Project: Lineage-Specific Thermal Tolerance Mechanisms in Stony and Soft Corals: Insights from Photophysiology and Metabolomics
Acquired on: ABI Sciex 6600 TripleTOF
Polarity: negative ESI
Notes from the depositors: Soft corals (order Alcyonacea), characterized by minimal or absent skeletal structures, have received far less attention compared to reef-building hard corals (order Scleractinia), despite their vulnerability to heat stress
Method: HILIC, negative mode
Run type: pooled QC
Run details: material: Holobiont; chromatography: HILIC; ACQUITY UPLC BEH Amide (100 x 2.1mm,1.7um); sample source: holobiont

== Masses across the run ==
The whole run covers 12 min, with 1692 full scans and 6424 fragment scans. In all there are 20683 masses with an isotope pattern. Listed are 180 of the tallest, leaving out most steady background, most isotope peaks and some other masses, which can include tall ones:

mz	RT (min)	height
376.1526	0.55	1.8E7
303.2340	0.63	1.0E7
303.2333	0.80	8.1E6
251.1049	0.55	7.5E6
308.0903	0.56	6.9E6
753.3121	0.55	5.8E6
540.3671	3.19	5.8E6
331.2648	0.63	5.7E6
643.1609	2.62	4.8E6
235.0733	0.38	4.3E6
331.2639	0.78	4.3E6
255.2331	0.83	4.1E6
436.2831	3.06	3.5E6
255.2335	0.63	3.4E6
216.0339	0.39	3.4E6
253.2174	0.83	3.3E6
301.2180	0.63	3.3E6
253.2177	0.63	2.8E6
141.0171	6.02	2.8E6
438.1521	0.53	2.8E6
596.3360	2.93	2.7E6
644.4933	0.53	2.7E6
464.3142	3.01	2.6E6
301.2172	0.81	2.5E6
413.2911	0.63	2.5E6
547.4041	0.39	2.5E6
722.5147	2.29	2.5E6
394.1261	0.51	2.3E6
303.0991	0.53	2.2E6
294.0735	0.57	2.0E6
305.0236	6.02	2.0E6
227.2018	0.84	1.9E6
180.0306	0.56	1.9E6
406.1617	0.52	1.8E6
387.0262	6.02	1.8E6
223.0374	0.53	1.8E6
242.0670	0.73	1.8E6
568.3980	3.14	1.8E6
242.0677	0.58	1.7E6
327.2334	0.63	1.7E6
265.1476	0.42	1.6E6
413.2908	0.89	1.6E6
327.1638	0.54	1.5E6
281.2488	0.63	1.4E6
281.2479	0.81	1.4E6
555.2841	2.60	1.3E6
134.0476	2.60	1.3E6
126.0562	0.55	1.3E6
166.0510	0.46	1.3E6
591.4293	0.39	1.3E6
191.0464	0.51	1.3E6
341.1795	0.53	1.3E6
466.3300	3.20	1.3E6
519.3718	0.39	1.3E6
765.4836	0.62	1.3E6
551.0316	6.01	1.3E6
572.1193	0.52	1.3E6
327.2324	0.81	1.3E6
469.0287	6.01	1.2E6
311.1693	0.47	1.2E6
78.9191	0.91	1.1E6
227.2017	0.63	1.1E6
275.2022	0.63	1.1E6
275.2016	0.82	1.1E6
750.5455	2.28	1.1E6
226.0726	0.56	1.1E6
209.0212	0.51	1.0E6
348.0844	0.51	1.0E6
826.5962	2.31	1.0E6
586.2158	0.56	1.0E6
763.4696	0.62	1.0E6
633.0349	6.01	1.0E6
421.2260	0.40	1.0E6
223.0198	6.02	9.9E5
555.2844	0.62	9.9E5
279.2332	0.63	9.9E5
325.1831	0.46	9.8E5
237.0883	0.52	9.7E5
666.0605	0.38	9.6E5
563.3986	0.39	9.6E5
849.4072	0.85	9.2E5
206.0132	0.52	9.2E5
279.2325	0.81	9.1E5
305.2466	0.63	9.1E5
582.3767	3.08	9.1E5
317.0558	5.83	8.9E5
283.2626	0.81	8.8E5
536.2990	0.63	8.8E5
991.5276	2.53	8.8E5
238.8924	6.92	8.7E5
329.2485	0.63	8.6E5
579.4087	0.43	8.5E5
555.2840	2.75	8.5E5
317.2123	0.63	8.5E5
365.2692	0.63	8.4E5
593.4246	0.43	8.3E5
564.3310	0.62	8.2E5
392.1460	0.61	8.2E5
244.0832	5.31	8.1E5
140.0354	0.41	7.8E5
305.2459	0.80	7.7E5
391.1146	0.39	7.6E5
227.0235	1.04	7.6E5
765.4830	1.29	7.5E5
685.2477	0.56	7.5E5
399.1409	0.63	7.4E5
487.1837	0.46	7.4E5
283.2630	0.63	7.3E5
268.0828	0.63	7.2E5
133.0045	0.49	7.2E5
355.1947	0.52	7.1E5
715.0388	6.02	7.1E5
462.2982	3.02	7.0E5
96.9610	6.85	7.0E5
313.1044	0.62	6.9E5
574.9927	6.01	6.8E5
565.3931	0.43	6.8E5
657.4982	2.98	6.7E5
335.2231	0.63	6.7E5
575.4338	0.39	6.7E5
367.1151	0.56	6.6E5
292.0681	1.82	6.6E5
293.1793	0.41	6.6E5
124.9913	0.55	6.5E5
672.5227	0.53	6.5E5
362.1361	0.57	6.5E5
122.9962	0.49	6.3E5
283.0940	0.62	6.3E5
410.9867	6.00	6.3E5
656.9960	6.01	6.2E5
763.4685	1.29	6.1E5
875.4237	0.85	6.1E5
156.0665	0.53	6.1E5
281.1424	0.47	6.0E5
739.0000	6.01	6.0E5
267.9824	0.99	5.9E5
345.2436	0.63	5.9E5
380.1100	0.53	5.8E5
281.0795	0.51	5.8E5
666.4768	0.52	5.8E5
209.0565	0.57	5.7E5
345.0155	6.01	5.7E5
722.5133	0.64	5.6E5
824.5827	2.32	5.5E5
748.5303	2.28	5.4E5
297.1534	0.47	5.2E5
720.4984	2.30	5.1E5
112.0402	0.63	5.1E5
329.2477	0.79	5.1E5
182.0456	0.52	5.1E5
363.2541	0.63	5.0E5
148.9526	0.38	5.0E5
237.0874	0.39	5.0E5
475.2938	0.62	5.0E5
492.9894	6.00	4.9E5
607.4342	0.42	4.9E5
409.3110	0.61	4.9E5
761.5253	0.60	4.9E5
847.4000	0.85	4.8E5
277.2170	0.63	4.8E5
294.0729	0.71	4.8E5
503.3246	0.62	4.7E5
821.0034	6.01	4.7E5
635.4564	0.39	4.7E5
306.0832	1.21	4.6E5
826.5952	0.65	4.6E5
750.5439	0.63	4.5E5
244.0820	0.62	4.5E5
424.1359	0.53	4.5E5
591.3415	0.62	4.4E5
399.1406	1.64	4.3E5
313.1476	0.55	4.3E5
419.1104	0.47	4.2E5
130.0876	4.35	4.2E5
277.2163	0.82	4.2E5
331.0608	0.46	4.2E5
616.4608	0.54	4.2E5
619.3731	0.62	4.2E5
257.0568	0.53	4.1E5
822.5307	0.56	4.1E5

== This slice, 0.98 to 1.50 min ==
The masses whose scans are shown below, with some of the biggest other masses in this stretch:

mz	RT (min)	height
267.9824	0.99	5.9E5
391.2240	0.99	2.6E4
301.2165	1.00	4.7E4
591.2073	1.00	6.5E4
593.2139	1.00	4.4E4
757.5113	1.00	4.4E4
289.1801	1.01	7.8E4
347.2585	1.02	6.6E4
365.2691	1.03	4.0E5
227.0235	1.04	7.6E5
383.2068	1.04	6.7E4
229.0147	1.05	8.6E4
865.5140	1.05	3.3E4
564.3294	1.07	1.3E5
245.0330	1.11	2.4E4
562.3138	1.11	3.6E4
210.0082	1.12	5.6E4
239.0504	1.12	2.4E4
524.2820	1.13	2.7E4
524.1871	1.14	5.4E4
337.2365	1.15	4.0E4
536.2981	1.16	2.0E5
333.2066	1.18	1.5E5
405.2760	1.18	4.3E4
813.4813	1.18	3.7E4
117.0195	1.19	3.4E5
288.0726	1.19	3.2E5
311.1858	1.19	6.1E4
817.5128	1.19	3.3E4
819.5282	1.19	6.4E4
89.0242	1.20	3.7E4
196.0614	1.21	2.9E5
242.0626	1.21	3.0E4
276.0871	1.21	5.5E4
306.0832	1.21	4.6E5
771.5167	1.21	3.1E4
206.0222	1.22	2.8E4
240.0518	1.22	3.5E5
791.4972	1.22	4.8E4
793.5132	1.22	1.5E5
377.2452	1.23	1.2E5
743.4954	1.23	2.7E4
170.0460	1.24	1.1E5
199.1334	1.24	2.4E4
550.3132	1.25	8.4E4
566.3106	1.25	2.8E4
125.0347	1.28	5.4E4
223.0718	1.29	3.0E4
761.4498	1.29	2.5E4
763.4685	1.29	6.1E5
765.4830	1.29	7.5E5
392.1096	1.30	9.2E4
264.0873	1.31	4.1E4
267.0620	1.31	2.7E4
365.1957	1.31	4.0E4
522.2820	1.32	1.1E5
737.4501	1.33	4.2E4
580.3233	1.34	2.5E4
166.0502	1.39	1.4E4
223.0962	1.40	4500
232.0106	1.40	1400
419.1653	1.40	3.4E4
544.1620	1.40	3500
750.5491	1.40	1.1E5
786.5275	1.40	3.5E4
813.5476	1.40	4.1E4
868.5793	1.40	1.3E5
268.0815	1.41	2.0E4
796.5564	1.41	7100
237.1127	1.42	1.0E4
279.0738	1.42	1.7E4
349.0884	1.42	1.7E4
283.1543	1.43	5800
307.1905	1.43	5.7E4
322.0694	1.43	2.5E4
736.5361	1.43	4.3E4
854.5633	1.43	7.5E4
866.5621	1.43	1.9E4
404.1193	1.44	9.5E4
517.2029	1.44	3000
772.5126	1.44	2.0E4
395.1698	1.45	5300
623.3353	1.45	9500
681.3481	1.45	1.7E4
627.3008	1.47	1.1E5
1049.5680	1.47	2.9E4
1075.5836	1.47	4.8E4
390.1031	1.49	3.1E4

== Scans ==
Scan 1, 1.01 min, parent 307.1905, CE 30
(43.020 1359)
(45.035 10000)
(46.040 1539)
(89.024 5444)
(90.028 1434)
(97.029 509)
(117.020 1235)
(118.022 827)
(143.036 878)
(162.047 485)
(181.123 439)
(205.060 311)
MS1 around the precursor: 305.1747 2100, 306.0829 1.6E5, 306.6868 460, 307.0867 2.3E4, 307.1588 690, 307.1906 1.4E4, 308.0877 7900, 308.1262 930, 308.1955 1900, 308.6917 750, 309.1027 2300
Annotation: Best ion formula, uncertain: C18H27O4-. The spectrum may be mixed.
Peaks: 43.020 = C2H3O- | 45.035 = C2H5O- | 89.024 = C3H5O3- | 97.029 = C5H5O2- | 117.020 = C4H5O4- | 143.036 = C6H7O4- | 181.123 = C11H17O2-

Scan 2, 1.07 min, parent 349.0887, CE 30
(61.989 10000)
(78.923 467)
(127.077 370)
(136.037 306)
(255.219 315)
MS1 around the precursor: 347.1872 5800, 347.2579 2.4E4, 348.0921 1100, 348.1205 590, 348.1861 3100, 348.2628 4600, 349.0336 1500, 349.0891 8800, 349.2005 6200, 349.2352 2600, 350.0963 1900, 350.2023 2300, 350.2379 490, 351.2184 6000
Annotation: Tentative formulas, best first: C12H17N2O10- 0.45. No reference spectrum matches. The spectrum may be mixed.

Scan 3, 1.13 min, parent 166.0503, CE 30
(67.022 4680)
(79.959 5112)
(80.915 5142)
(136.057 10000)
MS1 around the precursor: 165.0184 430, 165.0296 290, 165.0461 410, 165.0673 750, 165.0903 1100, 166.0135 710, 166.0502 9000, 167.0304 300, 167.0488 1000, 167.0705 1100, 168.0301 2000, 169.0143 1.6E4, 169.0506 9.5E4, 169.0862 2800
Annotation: Best ion formula, uncertain: C8H8NO3-. This ion alone may not settle the call. Some main peaks are unassigned, so the spectrum may be mixed.

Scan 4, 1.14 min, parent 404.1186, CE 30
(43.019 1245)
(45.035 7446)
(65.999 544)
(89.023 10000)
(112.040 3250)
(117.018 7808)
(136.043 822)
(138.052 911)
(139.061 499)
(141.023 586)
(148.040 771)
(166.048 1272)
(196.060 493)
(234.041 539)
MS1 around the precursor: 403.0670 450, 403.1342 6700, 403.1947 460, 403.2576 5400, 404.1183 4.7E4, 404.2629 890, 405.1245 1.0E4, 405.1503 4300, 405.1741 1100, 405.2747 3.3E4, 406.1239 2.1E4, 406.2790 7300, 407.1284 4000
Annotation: Best ion formula, uncertain: C16H22NO11-.
Peaks: 43.019 = C2H3O- | 45.035 = C2H5O- | 65.999 = C3NO- | 89.023 = C3H5O3- | 112.040 = C5H6NO2- | 117.018 = C4H5O4- | 139.061 = C4H11O5- | 148.040 = C8H6NO2- | 196.060 = C9H10NO4-

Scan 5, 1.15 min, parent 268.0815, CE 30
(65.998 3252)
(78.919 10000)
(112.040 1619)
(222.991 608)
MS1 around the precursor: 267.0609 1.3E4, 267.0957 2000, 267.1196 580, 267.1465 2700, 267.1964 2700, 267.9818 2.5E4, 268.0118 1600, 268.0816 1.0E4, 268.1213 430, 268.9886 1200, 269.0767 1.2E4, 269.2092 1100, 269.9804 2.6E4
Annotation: Best ion formula, uncertain: C12H14NO6-. This ion alone may not settle the call. Some main peaks are unassigned, so the spectrum may be mixed. The spectrum may be mixed.

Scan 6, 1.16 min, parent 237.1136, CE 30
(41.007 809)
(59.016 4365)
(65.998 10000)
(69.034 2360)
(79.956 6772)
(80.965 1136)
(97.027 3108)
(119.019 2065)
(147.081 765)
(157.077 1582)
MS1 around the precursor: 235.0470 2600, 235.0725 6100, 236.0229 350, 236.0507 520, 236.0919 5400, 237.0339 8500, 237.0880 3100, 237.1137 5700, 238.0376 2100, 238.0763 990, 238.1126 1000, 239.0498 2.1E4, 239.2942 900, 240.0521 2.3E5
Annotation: Ion formula C13H17O4-; adduct and structure open. A better scan would help confirm this. Some main peaks are unassigned, so the spectrum may be mixed. The spectrum may be mixed.

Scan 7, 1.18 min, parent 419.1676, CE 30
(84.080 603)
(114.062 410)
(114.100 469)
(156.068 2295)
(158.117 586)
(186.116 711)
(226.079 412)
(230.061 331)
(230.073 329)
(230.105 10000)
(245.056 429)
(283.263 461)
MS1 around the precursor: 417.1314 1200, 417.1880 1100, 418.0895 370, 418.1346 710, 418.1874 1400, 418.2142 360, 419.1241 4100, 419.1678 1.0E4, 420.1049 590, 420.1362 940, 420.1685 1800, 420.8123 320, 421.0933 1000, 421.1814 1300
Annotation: Tentative formulas, best first: C21H22F3N4O2- 0.90. Top candidate: [M-H]- of C21H23F3N4O2. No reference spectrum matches.

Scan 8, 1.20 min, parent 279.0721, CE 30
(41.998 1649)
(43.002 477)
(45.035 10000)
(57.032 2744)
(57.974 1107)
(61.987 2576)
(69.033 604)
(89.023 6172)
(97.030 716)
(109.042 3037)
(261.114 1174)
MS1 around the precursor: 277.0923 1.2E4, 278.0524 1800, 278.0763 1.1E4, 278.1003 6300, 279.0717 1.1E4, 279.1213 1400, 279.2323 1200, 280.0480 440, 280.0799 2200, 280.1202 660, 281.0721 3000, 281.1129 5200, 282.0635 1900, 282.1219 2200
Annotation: Best ion formula, uncertain: C10H15O9-. This ion alone may not settle the call. Some main peaks are unassigned, so the spectrum may be mixed.

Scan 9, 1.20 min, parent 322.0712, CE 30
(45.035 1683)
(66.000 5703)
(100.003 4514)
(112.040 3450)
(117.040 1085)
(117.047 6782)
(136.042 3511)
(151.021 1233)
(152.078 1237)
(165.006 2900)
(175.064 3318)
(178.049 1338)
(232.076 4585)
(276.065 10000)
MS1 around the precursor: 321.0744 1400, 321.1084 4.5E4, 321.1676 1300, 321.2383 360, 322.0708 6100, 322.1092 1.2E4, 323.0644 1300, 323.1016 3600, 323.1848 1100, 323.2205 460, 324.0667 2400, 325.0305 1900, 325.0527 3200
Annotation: Losses from the precursor: CH2O2 to 276.065. By mass alone: 112.040 C5H6NO2-, 100.003 C3H2NO3-, 45.035 C2H5O-. Tentative formulas, best first: C10H16N3O7S- 0.41. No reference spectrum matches. The spectrum may be mixed.

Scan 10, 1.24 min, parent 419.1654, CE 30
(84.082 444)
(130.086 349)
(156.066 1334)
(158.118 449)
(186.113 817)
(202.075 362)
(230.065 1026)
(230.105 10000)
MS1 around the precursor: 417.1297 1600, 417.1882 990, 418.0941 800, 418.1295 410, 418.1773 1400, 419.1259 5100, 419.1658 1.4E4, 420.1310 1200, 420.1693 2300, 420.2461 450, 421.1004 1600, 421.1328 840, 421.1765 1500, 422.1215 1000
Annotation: Best ion formula, uncertain: C20H28NaO8-. This ion alone may not settle the call. Some main peaks are unassigned, so the spectrum may be mixed.

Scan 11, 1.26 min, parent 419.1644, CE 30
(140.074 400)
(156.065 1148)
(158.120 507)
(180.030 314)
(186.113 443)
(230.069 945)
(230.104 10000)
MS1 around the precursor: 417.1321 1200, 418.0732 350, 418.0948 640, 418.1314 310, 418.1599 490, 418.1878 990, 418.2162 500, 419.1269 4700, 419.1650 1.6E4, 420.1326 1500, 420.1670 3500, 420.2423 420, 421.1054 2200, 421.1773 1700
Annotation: Best ion formula, uncertain: C20H28NaO8-. This ion alone may not settle the call. Some main peaks are unassigned, so the spectrum may be mixed.

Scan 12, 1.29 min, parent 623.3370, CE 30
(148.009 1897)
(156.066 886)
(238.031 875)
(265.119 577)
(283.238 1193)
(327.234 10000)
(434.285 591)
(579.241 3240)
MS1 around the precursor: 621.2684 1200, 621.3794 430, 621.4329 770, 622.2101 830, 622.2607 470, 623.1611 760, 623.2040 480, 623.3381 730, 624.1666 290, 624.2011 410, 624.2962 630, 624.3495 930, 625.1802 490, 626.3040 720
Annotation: Best ion formula, uncertain: C33H51O11-. This ion alone may not settle the call. The spectrum may be mixed.
Peaks: 327.234 = C22H31O2-

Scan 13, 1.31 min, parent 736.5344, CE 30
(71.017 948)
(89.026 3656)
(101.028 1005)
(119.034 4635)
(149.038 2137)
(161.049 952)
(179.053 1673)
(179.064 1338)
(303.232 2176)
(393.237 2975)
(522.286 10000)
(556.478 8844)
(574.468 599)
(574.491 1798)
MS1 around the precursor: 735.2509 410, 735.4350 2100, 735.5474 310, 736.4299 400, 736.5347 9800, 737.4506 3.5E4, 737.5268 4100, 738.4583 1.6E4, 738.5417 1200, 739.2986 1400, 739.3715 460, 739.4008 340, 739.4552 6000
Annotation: Probably HexCer 36:4;O3, C42H75NO9, as [M-H]-. A better scan would help confirm this.
Peaks: 89.026 = C3H5O3- | 119.034 = C4H7O4- | 303.232 = C20H31O2- | 574.468 = C32H64NO7-

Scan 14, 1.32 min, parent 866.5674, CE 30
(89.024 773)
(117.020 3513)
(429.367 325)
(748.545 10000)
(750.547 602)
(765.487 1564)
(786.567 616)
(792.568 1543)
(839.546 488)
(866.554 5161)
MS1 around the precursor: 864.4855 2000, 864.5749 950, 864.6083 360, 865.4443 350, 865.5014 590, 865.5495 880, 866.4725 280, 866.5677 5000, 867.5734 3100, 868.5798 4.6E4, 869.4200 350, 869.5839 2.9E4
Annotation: Losses from the precursor: C2H2O3 to 792.568. By mass alone: 89.024 C3H5O3-. Formula: undetermined. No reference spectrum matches.

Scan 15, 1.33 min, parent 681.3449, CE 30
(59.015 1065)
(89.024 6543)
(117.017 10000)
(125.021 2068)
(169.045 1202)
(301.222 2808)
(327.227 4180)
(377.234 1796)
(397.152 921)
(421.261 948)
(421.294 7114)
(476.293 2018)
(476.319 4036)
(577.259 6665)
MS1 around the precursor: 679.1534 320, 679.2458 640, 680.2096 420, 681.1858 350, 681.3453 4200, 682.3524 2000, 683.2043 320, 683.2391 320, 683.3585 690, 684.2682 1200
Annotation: By mass alone: 89.024 C3H5O3-, 59.015 C2H3O2-. Formula: undetermined. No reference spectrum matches.

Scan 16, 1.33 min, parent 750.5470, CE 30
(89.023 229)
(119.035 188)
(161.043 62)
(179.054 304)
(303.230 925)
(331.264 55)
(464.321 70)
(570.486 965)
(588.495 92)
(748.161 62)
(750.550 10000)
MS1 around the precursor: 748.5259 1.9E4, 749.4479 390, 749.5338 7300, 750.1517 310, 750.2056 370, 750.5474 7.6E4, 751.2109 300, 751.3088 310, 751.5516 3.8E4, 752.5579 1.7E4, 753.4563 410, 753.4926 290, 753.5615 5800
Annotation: Best ion formula, uncertain: C43H76NO9-. This ion alone may not settle the call.
Peaks: 89.023 = C3H5O3- | 119.035 = C4H7O4- | 303.230 = C20H31O2- | 331.264 = C22H35O2- | 464.321 = C23H46NO8- | 570.486 = C37H64NO3- | 588.495 = C37H66NO4- | 750.550 = precursor

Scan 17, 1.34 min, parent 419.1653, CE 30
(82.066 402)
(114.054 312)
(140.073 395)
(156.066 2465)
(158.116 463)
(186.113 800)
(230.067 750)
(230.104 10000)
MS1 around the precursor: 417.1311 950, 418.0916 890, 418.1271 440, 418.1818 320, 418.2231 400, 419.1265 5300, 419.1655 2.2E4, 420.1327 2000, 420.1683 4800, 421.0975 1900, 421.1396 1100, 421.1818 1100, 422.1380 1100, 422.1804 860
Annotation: Best ion formula, uncertain: C20H28NaO8-. This ion alone may not settle the call. Some main peaks are unassigned, so the spectrum may be mixed.

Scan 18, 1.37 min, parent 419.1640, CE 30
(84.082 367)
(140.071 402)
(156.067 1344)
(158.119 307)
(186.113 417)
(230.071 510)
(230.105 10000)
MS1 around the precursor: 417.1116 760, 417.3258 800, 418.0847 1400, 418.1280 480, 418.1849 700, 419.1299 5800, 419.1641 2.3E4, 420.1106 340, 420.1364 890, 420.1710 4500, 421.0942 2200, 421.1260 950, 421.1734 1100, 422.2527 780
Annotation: Tentative formulas, best first: C21H27N2O5S- 0.24. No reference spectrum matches.

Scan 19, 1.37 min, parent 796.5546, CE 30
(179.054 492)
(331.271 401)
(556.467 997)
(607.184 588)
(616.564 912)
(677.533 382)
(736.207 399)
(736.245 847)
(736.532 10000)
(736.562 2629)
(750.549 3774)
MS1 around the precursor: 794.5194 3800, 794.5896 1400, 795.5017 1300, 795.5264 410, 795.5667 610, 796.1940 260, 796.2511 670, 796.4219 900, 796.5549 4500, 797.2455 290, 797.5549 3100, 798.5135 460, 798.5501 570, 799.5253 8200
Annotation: Appears at about the same time as scan 13, and together they fit one molecule, C42H75NO9, as [M-H]- there and [M+CH3COO]- here. Going by this scan only: Losses from the precursor: CH2O2 to 750.549, C2H4O2 to 736.532. Formula: undetermined. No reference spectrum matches.

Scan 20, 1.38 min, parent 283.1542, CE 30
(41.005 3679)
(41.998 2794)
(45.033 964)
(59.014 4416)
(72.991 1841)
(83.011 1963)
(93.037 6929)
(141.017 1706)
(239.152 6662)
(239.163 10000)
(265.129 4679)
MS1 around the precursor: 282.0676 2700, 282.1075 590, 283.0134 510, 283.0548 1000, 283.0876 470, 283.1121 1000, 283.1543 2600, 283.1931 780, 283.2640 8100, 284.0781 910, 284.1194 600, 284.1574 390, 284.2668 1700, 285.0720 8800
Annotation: Best ion formula, uncertain: C15H23O5-. A better scan would help confirm this. The spectrum may be mixed.

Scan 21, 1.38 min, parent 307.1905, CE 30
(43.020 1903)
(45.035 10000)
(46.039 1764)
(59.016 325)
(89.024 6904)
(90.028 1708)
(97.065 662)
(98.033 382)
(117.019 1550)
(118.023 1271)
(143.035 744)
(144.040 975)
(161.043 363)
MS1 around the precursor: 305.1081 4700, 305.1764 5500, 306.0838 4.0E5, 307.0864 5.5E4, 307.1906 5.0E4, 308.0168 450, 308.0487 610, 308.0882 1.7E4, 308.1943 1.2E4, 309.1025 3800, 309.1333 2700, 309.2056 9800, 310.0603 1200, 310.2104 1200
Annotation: Best ion formula, uncertain: C18H27O4-. The spectrum may be mixed.
Peaks: 43.020 = C2H3O- | 45.035 = C2H5O- | 89.024 = C3H5O3- | 97.065 = C6H9O- | 117.019 = C4H5O4- | 143.035 = C6H7O4-

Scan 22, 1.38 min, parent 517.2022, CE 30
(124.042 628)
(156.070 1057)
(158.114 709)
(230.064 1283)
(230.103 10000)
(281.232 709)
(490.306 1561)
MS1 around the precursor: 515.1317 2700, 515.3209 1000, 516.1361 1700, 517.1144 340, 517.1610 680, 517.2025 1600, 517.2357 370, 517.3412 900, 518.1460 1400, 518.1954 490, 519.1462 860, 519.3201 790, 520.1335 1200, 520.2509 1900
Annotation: Tentative formulas, best first: C26H33N2O7S- 0.08. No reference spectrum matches. The spectrum may be mixed.

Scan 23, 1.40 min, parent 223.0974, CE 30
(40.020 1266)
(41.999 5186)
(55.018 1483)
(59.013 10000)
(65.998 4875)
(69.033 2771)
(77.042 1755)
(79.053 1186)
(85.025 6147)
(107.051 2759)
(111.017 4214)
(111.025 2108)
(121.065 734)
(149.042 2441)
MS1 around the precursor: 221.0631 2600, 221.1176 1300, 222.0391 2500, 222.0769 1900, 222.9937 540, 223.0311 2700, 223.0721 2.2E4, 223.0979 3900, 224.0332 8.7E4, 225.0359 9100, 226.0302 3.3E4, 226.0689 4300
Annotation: Best ion formula, uncertain: C12H15O4-. Some main peaks are unassigned, so the spectrum may be mixed. The spectrum may be mixed.

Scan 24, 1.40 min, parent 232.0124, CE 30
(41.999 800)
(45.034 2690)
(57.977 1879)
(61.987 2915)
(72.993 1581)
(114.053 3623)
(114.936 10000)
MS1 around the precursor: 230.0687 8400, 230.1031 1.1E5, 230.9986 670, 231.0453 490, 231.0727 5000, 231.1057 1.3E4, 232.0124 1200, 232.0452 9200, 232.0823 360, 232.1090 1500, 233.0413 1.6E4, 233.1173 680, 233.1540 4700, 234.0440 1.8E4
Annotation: By mass alone: 72.993 C2HO3-, 45.034 C2H5O-. Formula: undetermined. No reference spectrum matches. The spectrum may be mixed.

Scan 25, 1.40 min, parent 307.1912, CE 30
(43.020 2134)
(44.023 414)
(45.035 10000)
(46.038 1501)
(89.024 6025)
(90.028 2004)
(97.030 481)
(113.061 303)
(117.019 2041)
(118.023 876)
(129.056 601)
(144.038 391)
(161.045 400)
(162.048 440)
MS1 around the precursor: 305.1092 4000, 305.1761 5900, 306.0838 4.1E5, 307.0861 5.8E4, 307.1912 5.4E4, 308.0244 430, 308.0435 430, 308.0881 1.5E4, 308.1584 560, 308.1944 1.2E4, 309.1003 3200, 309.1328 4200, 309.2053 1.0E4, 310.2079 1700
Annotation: Best ion formula, uncertain: C18H27O4-. The spectrum may be mixed.
Peaks: 43.020 = C2H3O- | 45.035 = C2H5O- | 89.024 = C3H5O3- | 97.030 = C5H5O2- | 117.019 = C4H5O4- | 129.056 = C6H9O3-

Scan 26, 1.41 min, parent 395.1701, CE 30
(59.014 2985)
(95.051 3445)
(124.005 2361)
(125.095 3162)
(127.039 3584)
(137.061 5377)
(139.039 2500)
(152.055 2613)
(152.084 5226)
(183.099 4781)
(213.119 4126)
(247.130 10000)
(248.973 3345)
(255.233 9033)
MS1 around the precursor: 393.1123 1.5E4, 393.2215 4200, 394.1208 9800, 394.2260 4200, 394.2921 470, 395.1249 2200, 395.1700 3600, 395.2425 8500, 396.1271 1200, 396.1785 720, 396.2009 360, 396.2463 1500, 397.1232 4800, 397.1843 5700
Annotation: Best ion formula, uncertain: C20H27O8-. A better scan would help confirm this. The spectrum may be mixed.

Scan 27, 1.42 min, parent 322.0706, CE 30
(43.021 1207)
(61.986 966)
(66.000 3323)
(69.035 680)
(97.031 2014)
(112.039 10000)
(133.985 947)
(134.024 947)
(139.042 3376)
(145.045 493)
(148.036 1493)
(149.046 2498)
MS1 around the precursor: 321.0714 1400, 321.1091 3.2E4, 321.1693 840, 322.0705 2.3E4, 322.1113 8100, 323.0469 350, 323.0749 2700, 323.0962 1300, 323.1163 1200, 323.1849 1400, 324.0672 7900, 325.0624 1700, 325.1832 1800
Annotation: By mass alone: 97.031 C5H5O2-. Tentative formulas, best first: C10H16N3O7S- 0.21. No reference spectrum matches.

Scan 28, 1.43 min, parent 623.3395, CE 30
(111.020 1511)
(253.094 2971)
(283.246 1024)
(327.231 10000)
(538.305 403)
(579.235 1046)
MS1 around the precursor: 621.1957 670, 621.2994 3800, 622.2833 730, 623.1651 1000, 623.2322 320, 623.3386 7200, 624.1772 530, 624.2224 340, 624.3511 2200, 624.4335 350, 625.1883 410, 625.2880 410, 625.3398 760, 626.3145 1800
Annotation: Best ion formula, uncertain: C33H51O11-. This ion alone may not settle the call.
Peaks: 253.094 = C9H17O8- | 327.231 = C22H31O2-

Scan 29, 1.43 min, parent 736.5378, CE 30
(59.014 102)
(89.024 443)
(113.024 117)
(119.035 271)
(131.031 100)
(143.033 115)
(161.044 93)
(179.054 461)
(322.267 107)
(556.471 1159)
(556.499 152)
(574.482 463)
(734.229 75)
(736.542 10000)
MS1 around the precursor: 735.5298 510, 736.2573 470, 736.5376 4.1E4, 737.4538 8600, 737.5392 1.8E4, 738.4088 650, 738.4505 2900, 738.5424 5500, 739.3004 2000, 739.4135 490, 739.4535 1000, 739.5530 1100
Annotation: Probably HexCer 36:4;O3, C42H75NO9, as [M-H]-.
Peaks: 59.014 = C2H3O2- | 89.024 = C3H5O3- | 113.024 = C5H5O3- | 119.035 = C4H7O4- | 143.033 = C6H7O4- | 161.044 = C6H9O5- | 179.054 = C6H11O6- | 556.471 = C36H62NO3- | 574.482 = C36H64NO4- | 736.542 = precursor

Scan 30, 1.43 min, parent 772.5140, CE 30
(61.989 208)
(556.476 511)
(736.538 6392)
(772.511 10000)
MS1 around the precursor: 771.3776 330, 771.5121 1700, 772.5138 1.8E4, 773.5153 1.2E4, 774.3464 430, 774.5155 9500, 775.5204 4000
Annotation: Comes out with scan 13, and together they fit one molecule, C42H75NO9, as [M-H]- there and [M+Cl]- here. The ion is then C42H75ClNO9-.
Peaks: 556.476 = C36H62NO3- | 736.538 = C42H74NO9- loss of HCl | 772.511 = precursor

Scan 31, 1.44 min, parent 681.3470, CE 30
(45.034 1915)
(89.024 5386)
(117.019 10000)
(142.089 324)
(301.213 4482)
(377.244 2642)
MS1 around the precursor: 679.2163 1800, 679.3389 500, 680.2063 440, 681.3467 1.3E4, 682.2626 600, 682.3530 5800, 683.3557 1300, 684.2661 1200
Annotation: By mass alone: 89.024 C3H5O3-, 45.034 C2H5O-. Formula: undetermined. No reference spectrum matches.

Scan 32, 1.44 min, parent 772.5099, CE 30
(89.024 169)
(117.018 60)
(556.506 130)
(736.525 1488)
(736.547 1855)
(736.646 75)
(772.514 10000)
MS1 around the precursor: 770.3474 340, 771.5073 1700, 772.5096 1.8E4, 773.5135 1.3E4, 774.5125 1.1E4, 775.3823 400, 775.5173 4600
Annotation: Comes out with scan 13, and the two masses fit one molecule, C42H75NO9, as [M-H]- there and [M+Cl]- here. That would make the ion C42H75ClNO9-.

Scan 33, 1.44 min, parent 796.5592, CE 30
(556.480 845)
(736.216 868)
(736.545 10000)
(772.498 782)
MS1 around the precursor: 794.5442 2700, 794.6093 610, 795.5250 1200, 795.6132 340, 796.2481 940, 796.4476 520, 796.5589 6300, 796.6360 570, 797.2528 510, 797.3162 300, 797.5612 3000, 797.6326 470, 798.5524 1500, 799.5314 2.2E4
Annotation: Elutes with scan 13, and together they fit one molecule, C42H75NO9, as [M-H]- there and [M+CH3COO]- here. The ion is then C44H78NO11-.

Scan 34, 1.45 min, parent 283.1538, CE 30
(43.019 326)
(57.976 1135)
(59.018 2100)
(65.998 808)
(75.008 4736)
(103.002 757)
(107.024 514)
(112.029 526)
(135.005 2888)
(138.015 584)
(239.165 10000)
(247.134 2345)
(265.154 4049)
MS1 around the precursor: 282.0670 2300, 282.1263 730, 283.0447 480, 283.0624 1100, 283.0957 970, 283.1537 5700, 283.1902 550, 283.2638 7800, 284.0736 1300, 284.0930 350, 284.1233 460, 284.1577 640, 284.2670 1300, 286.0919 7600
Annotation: Best ion formula, uncertain: C15H23O5-. A better scan would help confirm this. The spectrum may be mixed.
Peaks: 75.008 = C2H3O3- | 239.165 = C14H23O3- loss of CO2 | 247.134 = C15H19O3- loss of 2 H2O

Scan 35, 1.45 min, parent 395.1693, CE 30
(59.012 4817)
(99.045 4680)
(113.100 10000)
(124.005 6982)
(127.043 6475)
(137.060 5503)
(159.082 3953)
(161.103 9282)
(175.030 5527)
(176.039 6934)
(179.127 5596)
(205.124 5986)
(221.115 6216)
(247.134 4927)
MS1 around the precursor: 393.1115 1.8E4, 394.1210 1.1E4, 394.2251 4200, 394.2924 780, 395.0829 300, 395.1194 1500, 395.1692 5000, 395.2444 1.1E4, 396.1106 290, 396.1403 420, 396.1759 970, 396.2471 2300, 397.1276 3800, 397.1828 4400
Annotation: Best ion formula, uncertain: C20H27O8-. A better scan would help confirm this. Some main peaks are unassigned, so the spectrum may be mixed. The spectrum may be mixed.

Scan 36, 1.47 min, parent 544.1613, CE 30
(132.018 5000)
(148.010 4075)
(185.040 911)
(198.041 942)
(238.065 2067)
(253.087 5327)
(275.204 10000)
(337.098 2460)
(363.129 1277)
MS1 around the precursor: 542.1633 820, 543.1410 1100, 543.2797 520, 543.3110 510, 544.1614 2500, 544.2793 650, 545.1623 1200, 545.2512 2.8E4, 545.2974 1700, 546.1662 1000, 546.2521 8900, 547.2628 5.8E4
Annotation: Tentative formulas, best first: C22H30N3O11S- 0.11. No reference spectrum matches.

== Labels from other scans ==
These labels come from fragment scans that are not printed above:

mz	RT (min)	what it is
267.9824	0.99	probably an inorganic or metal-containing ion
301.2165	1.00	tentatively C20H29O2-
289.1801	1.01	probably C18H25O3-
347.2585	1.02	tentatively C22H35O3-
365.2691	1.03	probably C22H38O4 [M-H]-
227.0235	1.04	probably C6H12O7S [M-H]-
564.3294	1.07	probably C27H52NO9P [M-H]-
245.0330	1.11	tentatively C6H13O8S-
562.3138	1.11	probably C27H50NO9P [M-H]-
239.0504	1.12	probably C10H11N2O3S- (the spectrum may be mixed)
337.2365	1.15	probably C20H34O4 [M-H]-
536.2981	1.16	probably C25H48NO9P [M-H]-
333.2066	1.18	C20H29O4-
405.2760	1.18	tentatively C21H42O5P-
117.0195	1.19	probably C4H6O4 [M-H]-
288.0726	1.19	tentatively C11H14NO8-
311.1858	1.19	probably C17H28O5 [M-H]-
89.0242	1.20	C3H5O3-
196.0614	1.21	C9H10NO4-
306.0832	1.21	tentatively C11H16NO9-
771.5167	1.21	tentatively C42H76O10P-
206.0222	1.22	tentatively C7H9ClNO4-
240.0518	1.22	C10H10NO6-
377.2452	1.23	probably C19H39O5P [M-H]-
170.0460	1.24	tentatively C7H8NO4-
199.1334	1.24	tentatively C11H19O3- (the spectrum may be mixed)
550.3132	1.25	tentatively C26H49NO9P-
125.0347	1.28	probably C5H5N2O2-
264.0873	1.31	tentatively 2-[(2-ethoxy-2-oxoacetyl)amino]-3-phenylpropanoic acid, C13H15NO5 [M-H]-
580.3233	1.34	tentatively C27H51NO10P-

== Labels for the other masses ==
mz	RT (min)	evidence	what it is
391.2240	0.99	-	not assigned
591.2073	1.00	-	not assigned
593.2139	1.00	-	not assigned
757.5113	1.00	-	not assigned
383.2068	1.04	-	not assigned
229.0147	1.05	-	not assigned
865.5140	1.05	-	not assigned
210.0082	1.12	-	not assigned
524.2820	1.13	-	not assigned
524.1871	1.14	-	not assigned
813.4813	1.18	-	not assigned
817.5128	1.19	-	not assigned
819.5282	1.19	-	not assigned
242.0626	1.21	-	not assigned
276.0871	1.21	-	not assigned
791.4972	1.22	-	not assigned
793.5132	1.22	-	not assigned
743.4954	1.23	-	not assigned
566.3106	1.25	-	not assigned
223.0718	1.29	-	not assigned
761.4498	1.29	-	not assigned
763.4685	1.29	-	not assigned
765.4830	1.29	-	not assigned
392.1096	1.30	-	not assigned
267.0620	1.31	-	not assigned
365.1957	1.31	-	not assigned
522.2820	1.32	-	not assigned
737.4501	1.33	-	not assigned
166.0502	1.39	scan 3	tentatively C8H8NO3- (the spectrum may be mixed)
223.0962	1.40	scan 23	tentatively C12H15O4- (the spectrum may be mixed)
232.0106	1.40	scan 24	not assigned
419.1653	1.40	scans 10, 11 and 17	tentatively C20H28NaO8- (the spectrum may be mixed)
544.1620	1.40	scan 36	not assigned
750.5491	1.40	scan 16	tentatively C43H76NO9-, which with 786.5275 and 813.5476 fits [M-H]- of C43H77NO9
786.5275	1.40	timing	probably [M+Cl]- of the molecule that gives 750.5491 (tentatively C43H77NO9)
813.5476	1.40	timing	probably [M+NO3]- of the molecule that gives 750.5491 (tentatively C43H77NO9)
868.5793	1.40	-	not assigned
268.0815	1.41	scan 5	tentatively C12H14NO6- (the spectrum may be mixed)
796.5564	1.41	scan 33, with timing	probably [M+CH3COO]- of the molecule that gives 736.5361 (likely HexCer 36:4;O3)
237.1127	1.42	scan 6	probably C13H17O4- (the spectrum may be mixed)
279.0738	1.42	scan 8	tentatively C10H15O9- (the spectrum may be mixed)
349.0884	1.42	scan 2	not assigned
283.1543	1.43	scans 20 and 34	tentatively C15H23O5- (the spectrum may be mixed)
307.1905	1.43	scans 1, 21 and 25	tentatively C18H27O4- (the spectrum may be mixed)
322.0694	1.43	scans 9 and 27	not assigned
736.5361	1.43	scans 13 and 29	likely HexCer 36:4;O3, C42H75NO9 [M-H]-
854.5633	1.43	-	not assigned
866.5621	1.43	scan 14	not assigned
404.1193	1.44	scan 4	tentatively C16H22NO11-
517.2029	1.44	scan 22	not assigned
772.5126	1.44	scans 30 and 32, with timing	probably [M+Cl]- of the molecule that gives 736.5361 (likely HexCer 36:4;O3)
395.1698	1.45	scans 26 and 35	tentatively C20H27O8- (the spectrum may be mixed)
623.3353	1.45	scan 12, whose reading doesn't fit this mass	not assigned
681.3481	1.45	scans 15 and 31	not assigned
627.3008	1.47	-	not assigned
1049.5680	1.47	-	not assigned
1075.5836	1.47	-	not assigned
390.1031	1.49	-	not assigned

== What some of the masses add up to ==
- At 1.40 min, 3 masses probably come from one molecule, C43H77NO9: 750.5491 [M-H]-, 786.5275 [M+Cl]- and 813.5476 [M+NO3]-.
- At 1.43 min, 3 masses probably come from one molecule, likely HexCer 36:4;O3 (C42H75NO9): 736.5361 [M-H]-, 796.5564 [M+CH3COO]- and 772.5126 [M+Cl]-.